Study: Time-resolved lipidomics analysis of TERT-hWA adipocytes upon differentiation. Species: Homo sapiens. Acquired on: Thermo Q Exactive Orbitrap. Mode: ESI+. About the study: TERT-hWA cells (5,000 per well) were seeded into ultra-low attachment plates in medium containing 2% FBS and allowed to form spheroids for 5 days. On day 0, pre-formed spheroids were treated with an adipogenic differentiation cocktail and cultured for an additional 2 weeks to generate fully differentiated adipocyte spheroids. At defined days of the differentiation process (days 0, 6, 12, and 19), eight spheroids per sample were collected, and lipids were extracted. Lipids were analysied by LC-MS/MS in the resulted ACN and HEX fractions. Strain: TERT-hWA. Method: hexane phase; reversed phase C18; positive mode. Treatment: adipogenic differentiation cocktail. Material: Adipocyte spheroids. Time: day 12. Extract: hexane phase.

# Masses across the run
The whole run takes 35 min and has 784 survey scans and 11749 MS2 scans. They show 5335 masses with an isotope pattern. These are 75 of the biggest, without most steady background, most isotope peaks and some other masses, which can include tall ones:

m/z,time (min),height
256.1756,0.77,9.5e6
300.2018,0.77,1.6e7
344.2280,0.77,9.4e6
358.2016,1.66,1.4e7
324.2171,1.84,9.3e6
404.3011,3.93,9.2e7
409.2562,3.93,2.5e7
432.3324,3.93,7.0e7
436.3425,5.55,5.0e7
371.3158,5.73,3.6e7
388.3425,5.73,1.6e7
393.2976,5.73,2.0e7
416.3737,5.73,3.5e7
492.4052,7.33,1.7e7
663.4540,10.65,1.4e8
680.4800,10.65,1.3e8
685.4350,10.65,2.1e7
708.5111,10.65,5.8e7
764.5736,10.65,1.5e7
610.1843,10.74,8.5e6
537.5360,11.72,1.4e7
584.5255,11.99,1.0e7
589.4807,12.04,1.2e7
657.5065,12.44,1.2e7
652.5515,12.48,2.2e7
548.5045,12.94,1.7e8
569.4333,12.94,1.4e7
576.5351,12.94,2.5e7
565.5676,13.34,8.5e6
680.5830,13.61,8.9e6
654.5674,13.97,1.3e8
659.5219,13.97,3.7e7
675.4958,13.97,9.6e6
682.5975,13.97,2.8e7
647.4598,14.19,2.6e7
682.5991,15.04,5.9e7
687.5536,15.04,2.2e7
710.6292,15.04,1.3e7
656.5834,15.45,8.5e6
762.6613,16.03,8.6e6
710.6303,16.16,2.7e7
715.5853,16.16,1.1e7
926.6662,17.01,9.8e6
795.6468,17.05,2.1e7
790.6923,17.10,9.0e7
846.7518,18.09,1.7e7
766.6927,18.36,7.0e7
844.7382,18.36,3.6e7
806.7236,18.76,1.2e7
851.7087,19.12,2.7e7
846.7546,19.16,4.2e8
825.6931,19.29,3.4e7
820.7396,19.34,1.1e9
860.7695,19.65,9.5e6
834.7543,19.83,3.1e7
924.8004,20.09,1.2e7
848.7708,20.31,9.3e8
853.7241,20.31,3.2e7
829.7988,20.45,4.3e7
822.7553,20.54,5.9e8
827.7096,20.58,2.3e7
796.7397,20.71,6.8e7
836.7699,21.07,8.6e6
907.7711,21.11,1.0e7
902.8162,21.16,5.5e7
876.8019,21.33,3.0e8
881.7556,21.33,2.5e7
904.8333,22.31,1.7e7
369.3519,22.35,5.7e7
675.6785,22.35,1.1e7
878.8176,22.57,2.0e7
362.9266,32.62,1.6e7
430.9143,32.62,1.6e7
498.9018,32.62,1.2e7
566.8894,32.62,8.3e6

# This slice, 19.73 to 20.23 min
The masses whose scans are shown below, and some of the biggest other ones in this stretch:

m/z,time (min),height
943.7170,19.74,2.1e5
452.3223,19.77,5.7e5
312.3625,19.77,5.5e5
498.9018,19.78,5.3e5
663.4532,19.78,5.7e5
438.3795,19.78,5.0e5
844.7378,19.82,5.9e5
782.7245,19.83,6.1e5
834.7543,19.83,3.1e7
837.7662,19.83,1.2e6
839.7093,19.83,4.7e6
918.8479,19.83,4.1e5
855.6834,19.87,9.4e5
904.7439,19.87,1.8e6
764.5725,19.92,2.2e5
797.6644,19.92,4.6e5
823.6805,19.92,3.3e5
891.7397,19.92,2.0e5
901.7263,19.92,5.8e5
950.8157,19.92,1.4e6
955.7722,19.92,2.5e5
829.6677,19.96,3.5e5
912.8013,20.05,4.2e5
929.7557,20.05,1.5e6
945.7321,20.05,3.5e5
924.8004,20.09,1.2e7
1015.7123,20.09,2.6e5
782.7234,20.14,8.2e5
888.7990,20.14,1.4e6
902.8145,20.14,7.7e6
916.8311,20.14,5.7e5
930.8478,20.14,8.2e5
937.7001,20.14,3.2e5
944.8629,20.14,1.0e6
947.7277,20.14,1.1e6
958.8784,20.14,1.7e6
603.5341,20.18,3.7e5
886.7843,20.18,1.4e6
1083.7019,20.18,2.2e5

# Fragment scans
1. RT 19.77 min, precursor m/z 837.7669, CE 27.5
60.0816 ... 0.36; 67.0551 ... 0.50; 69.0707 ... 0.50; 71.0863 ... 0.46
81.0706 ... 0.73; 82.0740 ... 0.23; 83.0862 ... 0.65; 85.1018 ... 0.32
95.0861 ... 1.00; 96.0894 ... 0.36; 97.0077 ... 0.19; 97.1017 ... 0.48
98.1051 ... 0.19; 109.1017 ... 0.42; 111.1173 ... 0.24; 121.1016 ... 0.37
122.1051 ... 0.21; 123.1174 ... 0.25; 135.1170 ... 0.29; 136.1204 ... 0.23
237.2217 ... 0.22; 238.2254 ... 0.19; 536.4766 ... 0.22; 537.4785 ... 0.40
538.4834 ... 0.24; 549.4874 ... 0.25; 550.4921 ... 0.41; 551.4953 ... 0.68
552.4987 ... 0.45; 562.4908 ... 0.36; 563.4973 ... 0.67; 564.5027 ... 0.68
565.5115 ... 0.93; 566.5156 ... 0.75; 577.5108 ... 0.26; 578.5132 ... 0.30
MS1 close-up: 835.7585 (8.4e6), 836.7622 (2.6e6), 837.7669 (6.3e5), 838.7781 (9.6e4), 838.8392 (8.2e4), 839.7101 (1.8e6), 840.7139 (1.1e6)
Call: Ion formula C51H101N2O6+; adduct and structure open. This ion alone may not settle the call.
Assigned peaks:
- 60.0816 C3H10N+
- 67.0551 C5H7+
- 69.0707 C5H9+
- 71.0863 C5H11+
- 81.0706 C6H9+
- 83.0862 C6H11+
- 85.1018 C6H13+
- 95.0861 C7H11+
- 97.1017 C7H13+
- 109.1017 C8H13+
- 111.1173 C8H15+
- 121.1016 C9H13+
- 123.1174 C9H15+
- 135.1170 C10H15+
- 237.2217 C16H29O+
- 538.4834 C33H64NO4+
- 549.4874 C30H65N2O6+
- 564.5027 C35H66NO4+
- 566.5156 C35H68NO4+
- 577.5108 C36H67NO4+•

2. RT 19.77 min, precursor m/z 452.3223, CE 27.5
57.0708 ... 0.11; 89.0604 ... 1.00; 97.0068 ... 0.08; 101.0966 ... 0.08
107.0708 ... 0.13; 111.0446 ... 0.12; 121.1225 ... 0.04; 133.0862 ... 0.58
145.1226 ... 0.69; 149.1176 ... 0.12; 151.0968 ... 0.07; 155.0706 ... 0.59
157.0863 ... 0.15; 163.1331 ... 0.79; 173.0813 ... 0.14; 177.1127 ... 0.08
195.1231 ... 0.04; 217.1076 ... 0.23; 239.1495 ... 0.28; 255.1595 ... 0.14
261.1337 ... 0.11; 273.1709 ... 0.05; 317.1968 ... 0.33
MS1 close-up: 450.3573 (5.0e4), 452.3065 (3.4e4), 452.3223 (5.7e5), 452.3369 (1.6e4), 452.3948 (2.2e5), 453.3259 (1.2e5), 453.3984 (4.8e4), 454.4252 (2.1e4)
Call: Likely Bis[2-(2-butoxyethoxy)ethyl] hexandioate, CCCCOCCOCCOC(=O)CCCCC(=O)OCCOCCOCCCC (C22H42O8, [M+NH4]+).
Possible structures for C22H42O8 [M+NH4]+ (probability):
- Bis[2-(2-butoxyethoxy)ethyl] hexandioate, CCCCOCCOCCOC(=O)CCCCC(=O)OCCOCCOCCCC (0.72)
- something else (0.28)
Assigned peaks:
- 57.0708 C4H9+ (piece *CCCC)
- 89.0604 C4H9O2+
- 101.0966 C6H13O+ (piece *CCOCCCC)
- 107.0708 C4H11O3+
- 111.0446 C6H7O2+
- 133.0862 C6H13O3+
- 145.1226 C8H17O2+ (piece *CCOCCOCCCC)
- 149.1176 C7H17O3+
- 151.0968 C6H15O4+
- 155.0706 C8H11O3+
- 157.0863 C8H13O3+
- 163.1331 C8H19O3+ (piece *OCCOCCOCCCC)
- 173.0813 C8H13O4+
- 177.1127 C8H17O4+
- 195.1231 C8H19O5+
- 217.1076 C10H17O5+
- 239.1495 C10H23O6+

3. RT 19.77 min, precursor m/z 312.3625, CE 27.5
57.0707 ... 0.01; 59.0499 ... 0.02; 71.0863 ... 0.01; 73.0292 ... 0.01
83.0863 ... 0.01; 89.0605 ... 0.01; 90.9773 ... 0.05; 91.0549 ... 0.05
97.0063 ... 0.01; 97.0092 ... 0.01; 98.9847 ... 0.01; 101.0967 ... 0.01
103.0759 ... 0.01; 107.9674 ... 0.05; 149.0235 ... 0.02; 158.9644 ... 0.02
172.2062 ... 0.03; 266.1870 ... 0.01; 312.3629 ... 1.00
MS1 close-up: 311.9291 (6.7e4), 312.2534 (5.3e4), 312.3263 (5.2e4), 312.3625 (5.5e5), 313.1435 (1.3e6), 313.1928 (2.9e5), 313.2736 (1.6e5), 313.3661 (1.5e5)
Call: Tentative composition C21H46N+. The call may need more than this one scan.

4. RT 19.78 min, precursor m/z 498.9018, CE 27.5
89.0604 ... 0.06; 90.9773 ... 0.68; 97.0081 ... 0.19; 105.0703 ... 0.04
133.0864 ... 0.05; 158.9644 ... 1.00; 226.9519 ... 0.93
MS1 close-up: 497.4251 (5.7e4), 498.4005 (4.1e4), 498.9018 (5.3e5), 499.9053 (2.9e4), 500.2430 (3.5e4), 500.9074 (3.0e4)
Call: Reads as salt cluster ion.

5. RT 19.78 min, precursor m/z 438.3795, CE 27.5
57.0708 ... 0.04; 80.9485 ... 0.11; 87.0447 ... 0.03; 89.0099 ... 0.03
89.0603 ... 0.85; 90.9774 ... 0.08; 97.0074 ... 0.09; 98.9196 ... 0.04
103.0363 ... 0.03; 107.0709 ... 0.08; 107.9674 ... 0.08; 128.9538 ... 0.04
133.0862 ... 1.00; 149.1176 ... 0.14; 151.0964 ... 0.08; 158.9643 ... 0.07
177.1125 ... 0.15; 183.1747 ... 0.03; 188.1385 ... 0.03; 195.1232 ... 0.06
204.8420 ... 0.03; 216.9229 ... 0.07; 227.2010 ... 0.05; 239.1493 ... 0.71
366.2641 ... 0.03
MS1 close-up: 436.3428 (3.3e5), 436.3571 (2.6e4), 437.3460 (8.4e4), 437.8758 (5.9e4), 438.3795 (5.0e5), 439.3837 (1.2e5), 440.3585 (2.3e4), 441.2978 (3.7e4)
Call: C23H52NO6+; most likely C23H48O6 as [M+NH4]+. No structure assigned.
Possible structures for C23H48O6 [M+NH4]+ (probability):
- 2-[2-[2-[2-(2-tridecoxyethoxy)ethoxy]ethoxy]ethoxy]ethanol, CCCCCCCCCCCCCOCCOCCOCCOCCOCCO (0.13)
- CCCCCCCCCCCC(C)OCCOCCOCCOCCOCCO (in silico) (0.08)
- CCCCCCCC(CCCCC)OCCOCCOCCOCCOCCO (0.03)
- something else (0.76)
Assigned peaks:
- 57.0708 C4H9+
- 107.0709 C4H11O3+
- 149.1176 C7H17O3+
- 151.0964 C6H15O4+
- 195.1232 C8H19O5+
- 227.2010 C14H27O2+
- 239.1493 C10H23O6+ loss of C13H29N

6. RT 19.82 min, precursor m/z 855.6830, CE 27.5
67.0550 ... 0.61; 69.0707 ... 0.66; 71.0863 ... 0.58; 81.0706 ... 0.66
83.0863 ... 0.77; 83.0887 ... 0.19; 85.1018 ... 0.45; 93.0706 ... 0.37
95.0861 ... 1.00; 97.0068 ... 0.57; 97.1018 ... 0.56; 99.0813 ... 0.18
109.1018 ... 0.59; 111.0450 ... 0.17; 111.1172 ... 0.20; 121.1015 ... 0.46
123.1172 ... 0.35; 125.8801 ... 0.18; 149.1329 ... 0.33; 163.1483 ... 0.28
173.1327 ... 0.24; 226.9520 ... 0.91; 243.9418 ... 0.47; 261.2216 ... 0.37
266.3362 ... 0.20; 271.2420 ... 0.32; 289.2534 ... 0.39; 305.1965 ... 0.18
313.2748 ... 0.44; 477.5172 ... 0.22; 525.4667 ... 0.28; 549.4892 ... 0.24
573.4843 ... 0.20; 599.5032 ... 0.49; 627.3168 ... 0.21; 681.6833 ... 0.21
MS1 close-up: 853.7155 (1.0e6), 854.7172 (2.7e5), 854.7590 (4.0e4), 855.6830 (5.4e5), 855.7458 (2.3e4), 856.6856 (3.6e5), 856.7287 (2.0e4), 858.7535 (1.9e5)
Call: Tentative composition C52H96KO6+.
Assigned peaks:
- 67.0550 C5H7+
- 69.0707 C5H9+
- 71.0863 C5H11+
- 81.0706 C6H9+
- 83.0863 C6H11+
- 85.1018 C6H13+
- 93.0706 C7H9+
- 95.0861 C7H11+
- 97.1018 C7H13+
- 99.0813 C6H11O+
- 109.1018 C8H13+
- 111.0450 C6H7O2+
- 111.1172 C8H15+
- 121.1015 C9H13+
- 123.1172 C9H15+
- 149.1329 C11H17+
- 163.1483 C12H19+
- 173.1327 C13H17+
- 261.2216 C18H29O+
- 289.2534 C20H33O+
- 305.1965 C15H29O6+
- 313.2748 C19H37O3+
- 549.4892 C35H65O4+

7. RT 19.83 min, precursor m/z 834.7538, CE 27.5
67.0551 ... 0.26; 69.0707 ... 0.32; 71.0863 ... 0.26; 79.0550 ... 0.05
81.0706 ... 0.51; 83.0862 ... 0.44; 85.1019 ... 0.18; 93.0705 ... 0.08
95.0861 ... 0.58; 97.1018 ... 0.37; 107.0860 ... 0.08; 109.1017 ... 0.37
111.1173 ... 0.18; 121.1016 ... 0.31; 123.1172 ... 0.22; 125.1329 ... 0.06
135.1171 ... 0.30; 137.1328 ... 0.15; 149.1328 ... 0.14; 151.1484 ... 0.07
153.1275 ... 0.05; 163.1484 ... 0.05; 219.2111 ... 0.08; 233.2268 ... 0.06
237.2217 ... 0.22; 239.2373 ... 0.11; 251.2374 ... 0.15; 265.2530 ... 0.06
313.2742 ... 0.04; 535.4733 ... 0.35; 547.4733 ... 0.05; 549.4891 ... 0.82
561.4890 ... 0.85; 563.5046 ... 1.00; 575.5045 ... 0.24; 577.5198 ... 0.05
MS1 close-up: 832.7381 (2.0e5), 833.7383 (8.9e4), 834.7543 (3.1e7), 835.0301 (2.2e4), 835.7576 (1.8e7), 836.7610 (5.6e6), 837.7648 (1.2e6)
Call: Elutes with scan 6, and together they fit one molecule, C52H96O6, as [M+K]+ there and [M+NH4]+ here. Lipid: TG 49:2 (C52H96O6, [M+NH4]+).
Assigned peaks:
- 67.0551 C5H7+
- 69.0707 C5H9+
- 71.0863 C5H11+
- 79.0550 C6H7+
- 81.0706 C6H9+
- 83.0862 C6H11+
- 85.1019 C6H13+
- 93.0705 C7H9+
- 95.0861 C7H11+
- 97.1018 C7H13+
- 107.0860 C8H11+
- 109.1017 C8H13+
- 111.1173 C8H15+
- 121.1016 C9H13+
- 123.1172 C9H15+
- 125.1329 C9H17+
- 135.1171 C10H15+
- 137.1328 C10H17+
- 149.1328 C11H17+
- 151.1484 C11H19+
- 153.1275 C10H17O+
- 163.1484 C12H19+
- 219.2111 C16H27+
- 233.2268 C17H29+
- 237.2217 C16H29O+
- 239.2373 C16H31O+
- 251.2374 C17H31O+
- 265.2530 C18H33O+
- 313.2742 C19H37O3+
- 535.4733 C34H63O4+
- 547.4733 C35H63O4+
- 549.4891 C35H65O4+
- 561.4890 C36H65O4+
- 563.5046 C36H67O4+
- 575.5045 C37H67O4+
- 577.5198 C37H69O4+

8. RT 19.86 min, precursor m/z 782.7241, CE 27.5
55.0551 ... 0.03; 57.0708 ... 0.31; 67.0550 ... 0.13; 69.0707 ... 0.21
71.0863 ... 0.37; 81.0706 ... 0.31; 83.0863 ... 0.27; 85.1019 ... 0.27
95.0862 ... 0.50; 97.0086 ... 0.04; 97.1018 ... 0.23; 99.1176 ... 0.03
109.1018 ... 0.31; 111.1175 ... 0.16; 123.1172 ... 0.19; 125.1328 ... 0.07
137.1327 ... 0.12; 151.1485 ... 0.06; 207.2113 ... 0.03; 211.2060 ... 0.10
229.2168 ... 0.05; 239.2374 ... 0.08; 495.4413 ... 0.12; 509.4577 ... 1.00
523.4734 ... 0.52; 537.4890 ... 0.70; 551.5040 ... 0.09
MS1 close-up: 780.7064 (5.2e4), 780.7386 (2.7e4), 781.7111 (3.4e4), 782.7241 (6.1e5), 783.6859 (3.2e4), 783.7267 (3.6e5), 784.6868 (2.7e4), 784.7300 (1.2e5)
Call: Lipid: TG 45:0 (C48H92O6, [M+NH4]+).
Assigned peaks:
- 57.0708 C4H9+
- 67.0550 C5H7+
- 69.0707 C5H9+
- 71.0863 C5H11+
- 81.0706 C6H9+
- 83.0863 C6H11+
- 85.1019 C6H13+
- 95.0862 C7H11+
- 97.1018 C7H13+
- 109.1018 C8H13+
- 111.1175 C8H15+
- 123.1172 C9H15+
- 125.1328 C9H17+
- 137.1327 C10H17+
- 151.1485 C11H19+
- 211.2060 C14H27O+
- 229.2168 C14H29O2+
- 239.2374 C16H31O+
- 495.4413 C31H59O4+
- 509.4577 C32H61O4+
- 523.4734 C33H63O4+
- 537.4890 C34H65O4+
- 551.5040 C35H67O4+

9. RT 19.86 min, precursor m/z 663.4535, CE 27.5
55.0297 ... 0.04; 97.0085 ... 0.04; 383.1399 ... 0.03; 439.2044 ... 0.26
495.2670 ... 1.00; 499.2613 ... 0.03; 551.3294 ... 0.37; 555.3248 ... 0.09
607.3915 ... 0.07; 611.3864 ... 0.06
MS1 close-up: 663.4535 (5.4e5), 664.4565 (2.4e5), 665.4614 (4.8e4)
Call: C42H63O4P, seen as [M+H]+. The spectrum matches Tris(2,4-di-tert-butylphenyl)phosphate, CC(C)(C)c1ccc(OP(=O)(Oc2ccc(C(C)(C)C)cc2C(C)(C)C)Oc2ccc(C(C)(C)C)cc2C(C)(C)C)c(C(C)(C)C)c1 (MSI level 2).
Assigned peaks:
- 439.2044 C26H32O4P+
- 495.2670 C30H40O4P+ loss of C12H24
- 551.3294 C34H48O4P+ loss of C8H16
- 607.3915 C38H56O4P+ loss of C4H8

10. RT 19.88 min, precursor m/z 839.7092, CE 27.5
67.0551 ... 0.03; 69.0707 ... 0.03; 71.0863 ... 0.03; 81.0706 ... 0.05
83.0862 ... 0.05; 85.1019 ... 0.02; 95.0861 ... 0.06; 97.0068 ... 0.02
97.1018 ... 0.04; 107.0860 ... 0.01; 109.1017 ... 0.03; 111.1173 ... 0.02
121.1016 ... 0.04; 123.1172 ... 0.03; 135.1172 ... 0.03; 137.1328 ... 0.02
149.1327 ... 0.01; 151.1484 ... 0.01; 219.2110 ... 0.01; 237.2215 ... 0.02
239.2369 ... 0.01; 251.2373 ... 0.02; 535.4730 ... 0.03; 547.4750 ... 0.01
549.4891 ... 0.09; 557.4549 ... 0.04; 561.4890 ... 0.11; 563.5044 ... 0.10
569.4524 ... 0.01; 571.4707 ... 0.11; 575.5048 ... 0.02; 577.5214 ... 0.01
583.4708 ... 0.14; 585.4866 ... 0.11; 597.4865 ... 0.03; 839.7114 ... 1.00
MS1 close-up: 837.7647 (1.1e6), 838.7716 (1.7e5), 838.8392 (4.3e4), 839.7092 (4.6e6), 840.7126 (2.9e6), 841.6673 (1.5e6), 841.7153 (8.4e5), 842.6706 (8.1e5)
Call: Comes out with scan 7, and together they fit one molecule, C52H96O6, as [M+NH4]+ there and [M+Na]+ here. So this ion is probably C52H96NaO6+.
Assigned peaks:
- 67.0551 C5H7+
- 69.0707 C5H9+
- 71.0863 C5H11+
- 81.0706 C6H9+
- 83.0862 C6H11+
- 85.1019 C6H13+
- 95.0861 C7H11+
- 97.1018 C7H13+
- 107.0860 C8H11+
- 109.1017 C8H13+
- 111.1173 C8H15+
- 121.1016 C9H13+
- 123.1172 C9H15+
- 135.1172 C10H15+
- 137.1328 C10H17+
- 149.1327 C11H17+
- 151.1484 C11H19+
- 219.2110 C16H27+
- 237.2215 C16H29O+
- 251.2373 C17H31O+
- 547.4750 C35H63O4+
- 557.4549 C34H62NaO4+
- 571.4707 C35H64NaO4+
- 583.4708 C36H64NaO4+
- 585.4866 C36H66NaO4+
- 597.4865 C37H66NaO4+
- 839.7114 C52H96NaO6+ precursor

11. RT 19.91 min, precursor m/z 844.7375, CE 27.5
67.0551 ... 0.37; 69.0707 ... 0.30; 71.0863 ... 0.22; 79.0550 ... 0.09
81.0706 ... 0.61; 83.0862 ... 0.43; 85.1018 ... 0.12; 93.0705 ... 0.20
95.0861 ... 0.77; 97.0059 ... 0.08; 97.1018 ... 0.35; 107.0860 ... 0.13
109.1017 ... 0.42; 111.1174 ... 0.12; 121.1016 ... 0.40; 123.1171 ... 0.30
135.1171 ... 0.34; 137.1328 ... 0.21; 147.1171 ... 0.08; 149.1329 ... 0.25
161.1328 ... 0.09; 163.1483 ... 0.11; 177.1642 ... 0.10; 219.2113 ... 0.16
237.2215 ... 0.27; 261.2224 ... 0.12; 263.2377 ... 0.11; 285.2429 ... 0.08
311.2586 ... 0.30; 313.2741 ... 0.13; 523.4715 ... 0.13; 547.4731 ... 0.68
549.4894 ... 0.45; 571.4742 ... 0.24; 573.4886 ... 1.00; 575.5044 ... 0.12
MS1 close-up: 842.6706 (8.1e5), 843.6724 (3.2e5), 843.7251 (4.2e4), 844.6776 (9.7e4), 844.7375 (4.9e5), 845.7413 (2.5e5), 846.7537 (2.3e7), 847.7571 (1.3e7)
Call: Level 3: TG 50:4 | C53H94O6 | [M+NH4]+. Sum composition; the individual chains are not resolved.
Assigned peaks:
- 67.0551 C5H7+
- 69.0707 C5H9+
- 71.0863 C5H11+
- 79.0550 C6H7+
- 81.0706 C6H9+
- 83.0862 C6H11+
- 85.1018 C6H13+
- 93.0705 C7H9+
- 95.0861 C7H11+
- 97.1018 C7H13+
- 107.0860 C8H11+
- 109.1017 C8H13+
- 111.1174 C8H15+
- 121.1016 C9H13+
- 123.1171 C9H15+
- 135.1171 C10H15+
- 137.1328 C10H17+
- 147.1171 C11H15+
- 149.1329 C11H17+
- 161.1328 C12H17+
- 163.1483 C12H19+
- 177.1642 C13H21+
- 219.2113 C16H27+
- 237.2215 C16H29O+
- 261.2224 C18H29O+
- 263.2377 C18H31O+
- 285.2429 C17H33O3+
- 311.2586 C19H35O3+
- 313.2741 C19H37O3+
- 547.4731 C35H63O4+
- 549.4894 C35H65O4+
- 571.4742 C37H63O4+
- 573.4886 C37H65O4+
- 575.5044 C37H67O4+

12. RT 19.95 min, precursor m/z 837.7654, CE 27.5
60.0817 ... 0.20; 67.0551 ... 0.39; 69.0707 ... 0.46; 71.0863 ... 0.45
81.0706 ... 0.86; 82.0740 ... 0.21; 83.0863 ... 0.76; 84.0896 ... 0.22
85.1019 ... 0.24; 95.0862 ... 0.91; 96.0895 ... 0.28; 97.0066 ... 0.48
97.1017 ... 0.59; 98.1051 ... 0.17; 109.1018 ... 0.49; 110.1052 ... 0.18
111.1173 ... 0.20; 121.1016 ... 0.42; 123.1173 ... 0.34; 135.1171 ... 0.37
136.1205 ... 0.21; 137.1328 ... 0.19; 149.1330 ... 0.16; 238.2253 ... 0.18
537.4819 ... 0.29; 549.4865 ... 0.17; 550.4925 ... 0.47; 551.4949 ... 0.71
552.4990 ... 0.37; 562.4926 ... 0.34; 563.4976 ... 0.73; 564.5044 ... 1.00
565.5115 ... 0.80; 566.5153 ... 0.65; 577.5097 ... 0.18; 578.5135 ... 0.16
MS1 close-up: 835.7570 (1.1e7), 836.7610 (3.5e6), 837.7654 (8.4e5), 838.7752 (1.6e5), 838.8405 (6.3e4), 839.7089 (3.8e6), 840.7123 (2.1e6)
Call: Ion formula C51H101N2O6+; adduct and structure open. This ion alone may not settle the call.
Assigned peaks:
- 60.0817 C3H10N+
- 67.0551 C5H7+
- 69.0707 C5H9+
- 71.0863 C5H11+
- 81.0706 C6H9+
- 83.0863 C6H11+
- 85.1019 C6H13+
- 95.0862 C7H11+
- 97.1017 C7H13+
- 109.1018 C8H13+
- 111.1173 C8H15+
- 121.1016 C9H13+
- 123.1173 C9H15+
- 135.1171 C10H15+
- 137.1328 C10H17+
- 149.1330 C11H17+
- 549.4865 C30H65N2O6+
- 552.4990 C34H66NO4+
- 566.5153 C35H68NO4+
- 577.5097 C36H67NO4+•

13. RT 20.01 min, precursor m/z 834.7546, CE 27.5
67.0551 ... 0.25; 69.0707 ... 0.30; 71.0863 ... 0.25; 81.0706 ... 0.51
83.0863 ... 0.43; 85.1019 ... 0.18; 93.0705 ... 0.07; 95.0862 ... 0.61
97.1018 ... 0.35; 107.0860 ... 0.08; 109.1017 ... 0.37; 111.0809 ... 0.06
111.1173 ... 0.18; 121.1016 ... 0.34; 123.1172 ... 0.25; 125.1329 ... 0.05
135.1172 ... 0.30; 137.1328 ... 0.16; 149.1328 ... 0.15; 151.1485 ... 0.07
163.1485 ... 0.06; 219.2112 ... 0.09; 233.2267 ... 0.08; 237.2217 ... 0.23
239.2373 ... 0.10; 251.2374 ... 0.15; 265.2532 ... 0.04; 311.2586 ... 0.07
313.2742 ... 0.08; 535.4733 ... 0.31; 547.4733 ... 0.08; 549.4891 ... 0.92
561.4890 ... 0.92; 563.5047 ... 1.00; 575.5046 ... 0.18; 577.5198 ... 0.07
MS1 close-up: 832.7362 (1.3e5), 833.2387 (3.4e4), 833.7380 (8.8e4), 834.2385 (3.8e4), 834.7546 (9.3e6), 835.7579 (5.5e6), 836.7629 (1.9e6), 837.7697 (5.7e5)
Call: Appears at about the same time as scan 6, and the two masses fit one molecule, C52H96O6, as [M+K]+ there and [M+NH4]+ here. Lipid: TG 49:2 (C52H96O6, [M+NH4]+).
Assigned peaks:
- 67.0551 C5H7+
- 69.0707 C5H9+
- 71.0863 C5H11+
- 81.0706 C6H9+
- 83.0863 C6H11+
- 85.1019 C6H13+
- 93.0705 C7H9+
- 95.0862 C7H11+
- 97.1018 C7H13+
- 107.0860 C8H11+
- 109.1017 C8H13+
- 111.0809 C7H11O+
- 111.1173 C8H15+
- 121.1016 C9H13+
- 123.1172 C9H15+
- 125.1329 C9H17+
- 135.1172 C10H15+
- 137.1328 C10H17+
- 149.1328 C11H17+
- 151.1485 C11H19+
- 163.1485 C12H19+
- 219.2112 C16H27+
- 233.2267 C17H29+
- 237.2217 C16H29O+
- 239.2373 C16H31O+
- 251.2374 C17H31O+
- 265.2532 C18H33O+
- 311.2586 C19H35O3+
- 313.2742 C19H37O3+
- 535.4733 C34H63O4+
- 547.4733 C35H63O4+
- 549.4891 C35H65O4+
- 561.4890 C36H65O4+
- 563.5047 C36H67O4+
- 575.5046 C37H67O4+
- 577.5198 C37H69O4+

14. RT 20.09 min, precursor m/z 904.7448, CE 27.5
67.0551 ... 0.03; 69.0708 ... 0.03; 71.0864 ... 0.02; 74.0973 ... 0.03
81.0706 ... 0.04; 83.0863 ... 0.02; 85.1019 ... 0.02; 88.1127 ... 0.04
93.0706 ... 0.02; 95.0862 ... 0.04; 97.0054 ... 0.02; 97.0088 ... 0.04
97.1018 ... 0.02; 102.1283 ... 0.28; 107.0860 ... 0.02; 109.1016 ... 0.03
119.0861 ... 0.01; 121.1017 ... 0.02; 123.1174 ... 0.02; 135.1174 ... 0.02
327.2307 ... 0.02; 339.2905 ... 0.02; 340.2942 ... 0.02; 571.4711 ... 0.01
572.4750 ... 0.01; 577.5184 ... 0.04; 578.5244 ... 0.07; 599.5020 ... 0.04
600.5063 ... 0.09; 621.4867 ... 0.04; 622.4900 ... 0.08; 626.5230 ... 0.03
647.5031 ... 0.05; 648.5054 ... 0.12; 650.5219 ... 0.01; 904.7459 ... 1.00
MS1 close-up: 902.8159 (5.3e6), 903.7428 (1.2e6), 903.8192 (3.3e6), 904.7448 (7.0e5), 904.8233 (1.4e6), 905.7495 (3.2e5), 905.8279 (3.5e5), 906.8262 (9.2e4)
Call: Ion formula C57H100NaO6+; adduct and structure open. The selected precursor is its M+1 isotope peak. The spectrum may be mixed.

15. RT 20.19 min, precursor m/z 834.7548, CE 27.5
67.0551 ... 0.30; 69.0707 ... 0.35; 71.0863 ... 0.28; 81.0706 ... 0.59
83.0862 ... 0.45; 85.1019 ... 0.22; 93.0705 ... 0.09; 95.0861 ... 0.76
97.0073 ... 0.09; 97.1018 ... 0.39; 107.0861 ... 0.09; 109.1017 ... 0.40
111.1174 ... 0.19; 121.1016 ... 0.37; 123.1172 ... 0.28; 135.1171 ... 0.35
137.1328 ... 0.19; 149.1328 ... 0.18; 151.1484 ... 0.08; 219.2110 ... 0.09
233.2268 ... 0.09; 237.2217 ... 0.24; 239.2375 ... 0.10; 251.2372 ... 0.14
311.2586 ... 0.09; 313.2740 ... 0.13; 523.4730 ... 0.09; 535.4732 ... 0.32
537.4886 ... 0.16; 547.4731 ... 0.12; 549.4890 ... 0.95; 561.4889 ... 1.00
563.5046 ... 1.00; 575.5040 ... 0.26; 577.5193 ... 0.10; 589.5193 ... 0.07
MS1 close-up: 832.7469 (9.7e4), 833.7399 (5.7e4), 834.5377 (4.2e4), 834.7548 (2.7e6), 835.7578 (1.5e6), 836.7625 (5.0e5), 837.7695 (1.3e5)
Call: This mass peaks at the same time as that of scan 6, and together they fit one molecule, C52H96O6, as [M+K]+ there and [M+NH4]+ here. triacylglycerol; TG 49:2; C52H96O6; [M+NH4]+. Only the total of carbons and double bonds is known.
Assigned peaks:
- 67.0551 C5H7+
- 69.0707 C5H9+
- 71.0863 C5H11+
- 81.0706 C6H9+
- 83.0862 C6H11+
- 85.1019 C6H13+
- 93.0705 C7H9+
- 95.0861 C7H11+
- 97.1018 C7H13+
- 107.0861 C8H11+
- 109.1017 C8H13+
- 111.1174 C8H15+
- 121.1016 C9H13+
- 123.1172 C9H15+
- 135.1171 C10H15+
- 137.1328 C10H17+
- 149.1328 C11H17+
- 151.1484 C11H19+
- 219.2110 C16H27+
- 233.2268 C17H29+
- 237.2217 C16H29O+
- 239.2375 C16H31O+
- 251.2372 C17H31O+
- 311.2586 C19H35O3+
- 313.2740 C19H37O3+
- 523.4730 C33H63O4+
- 535.4732 C34H63O4+
- 537.4886 C34H65O4+
- 547.4731 C35H63O4+
- 549.4890 C35H65O4+
- 561.4889 C36H65O4+
- 563.5046 C36H67O4+
- 575.5040 C37H67O4+
- 577.5193 C37H69O4+
- 589.5193 C38H69O4+

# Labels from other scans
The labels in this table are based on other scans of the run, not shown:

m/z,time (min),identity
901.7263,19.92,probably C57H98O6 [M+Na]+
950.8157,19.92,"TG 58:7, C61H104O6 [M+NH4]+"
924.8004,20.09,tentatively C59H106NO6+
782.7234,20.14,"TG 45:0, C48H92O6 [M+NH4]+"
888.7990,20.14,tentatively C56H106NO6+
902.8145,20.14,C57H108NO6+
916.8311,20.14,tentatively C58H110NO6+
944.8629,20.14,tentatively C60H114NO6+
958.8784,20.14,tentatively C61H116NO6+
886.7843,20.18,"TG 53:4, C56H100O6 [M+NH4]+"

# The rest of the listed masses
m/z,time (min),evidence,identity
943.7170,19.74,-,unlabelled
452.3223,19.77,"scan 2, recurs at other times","likely Bis[2-(2-butoxyethoxy)ethyl] hexandioate, C22H42O8 [M+NH4]+, usually a lab contaminant (perhaps background, or a peak's tail)"
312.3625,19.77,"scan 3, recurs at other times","tentatively C21H46N+ (perhaps background, or a peak's tail)"
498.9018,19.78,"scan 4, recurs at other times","probably a salt cluster ion (perhaps background, or a peak's tail)"
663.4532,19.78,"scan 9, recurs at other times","putatively Tris(2,4-di-tert-butylphenyl)phosphate, C42H63O4P [M+H]+, usually a lab contaminant (perhaps background, or a peak's tail)"
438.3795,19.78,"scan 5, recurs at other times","probably C23H48O6 [M+NH4]+ (perhaps background, or a peak's tail)"
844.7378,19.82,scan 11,"TG 50:4, C53H94O6 [M+NH4]+"
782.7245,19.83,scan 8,"TG 45:0, C48H92O6 [M+NH4]+"
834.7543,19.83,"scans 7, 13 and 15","TG 49:2, C52H96O6 [M+NH4]+"
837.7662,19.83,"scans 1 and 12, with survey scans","probably an isotope peak of 834.7543, and not the ion that its scan alone suggests"
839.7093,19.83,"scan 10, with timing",probably [M+Na]+ of the molecule that gives 834.7543 (TG 49:2)
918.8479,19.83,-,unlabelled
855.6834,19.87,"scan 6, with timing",probably [M+K]+ of the molecule that gives 834.7543 (TG 49:2)
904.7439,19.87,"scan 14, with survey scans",probably an isotope peak of 903.7404
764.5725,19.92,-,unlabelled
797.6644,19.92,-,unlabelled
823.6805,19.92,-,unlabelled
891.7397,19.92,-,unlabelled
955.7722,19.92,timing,probably [M+Na]+ of the molecule that gives 950.8157 (TG 58:7)
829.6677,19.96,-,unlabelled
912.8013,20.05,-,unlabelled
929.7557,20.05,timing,probably [M+Na]+ of the molecule that gives 924.8004 (tentatively C59H102O6)
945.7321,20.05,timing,probably [M+K]+ of the molecule that gives 924.8004 (tentatively C59H102O6)
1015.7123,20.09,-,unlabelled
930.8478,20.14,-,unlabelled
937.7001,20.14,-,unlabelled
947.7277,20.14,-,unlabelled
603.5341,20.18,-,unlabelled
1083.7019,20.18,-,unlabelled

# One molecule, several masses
- At 19.83 min, 3 masses probably come from one molecule, TG 49:2 (C52H96O6): 834.7543 [M+NH4]+, 839.7093 [M+Na]+ and 855.6834 [M+K]+.
- At 19.92 min, 2 masses probably come from one molecule, TG 58:7 (C61H104O6): 950.8157 [M+NH4]+ and 955.7722 [M+Na]+.
- At 20.09 min, 3 masses probably come from one molecule, C59H102O6: 924.8004 [M+NH4]+, 929.7557 [M+Na]+ and 945.7321 [M+K]+.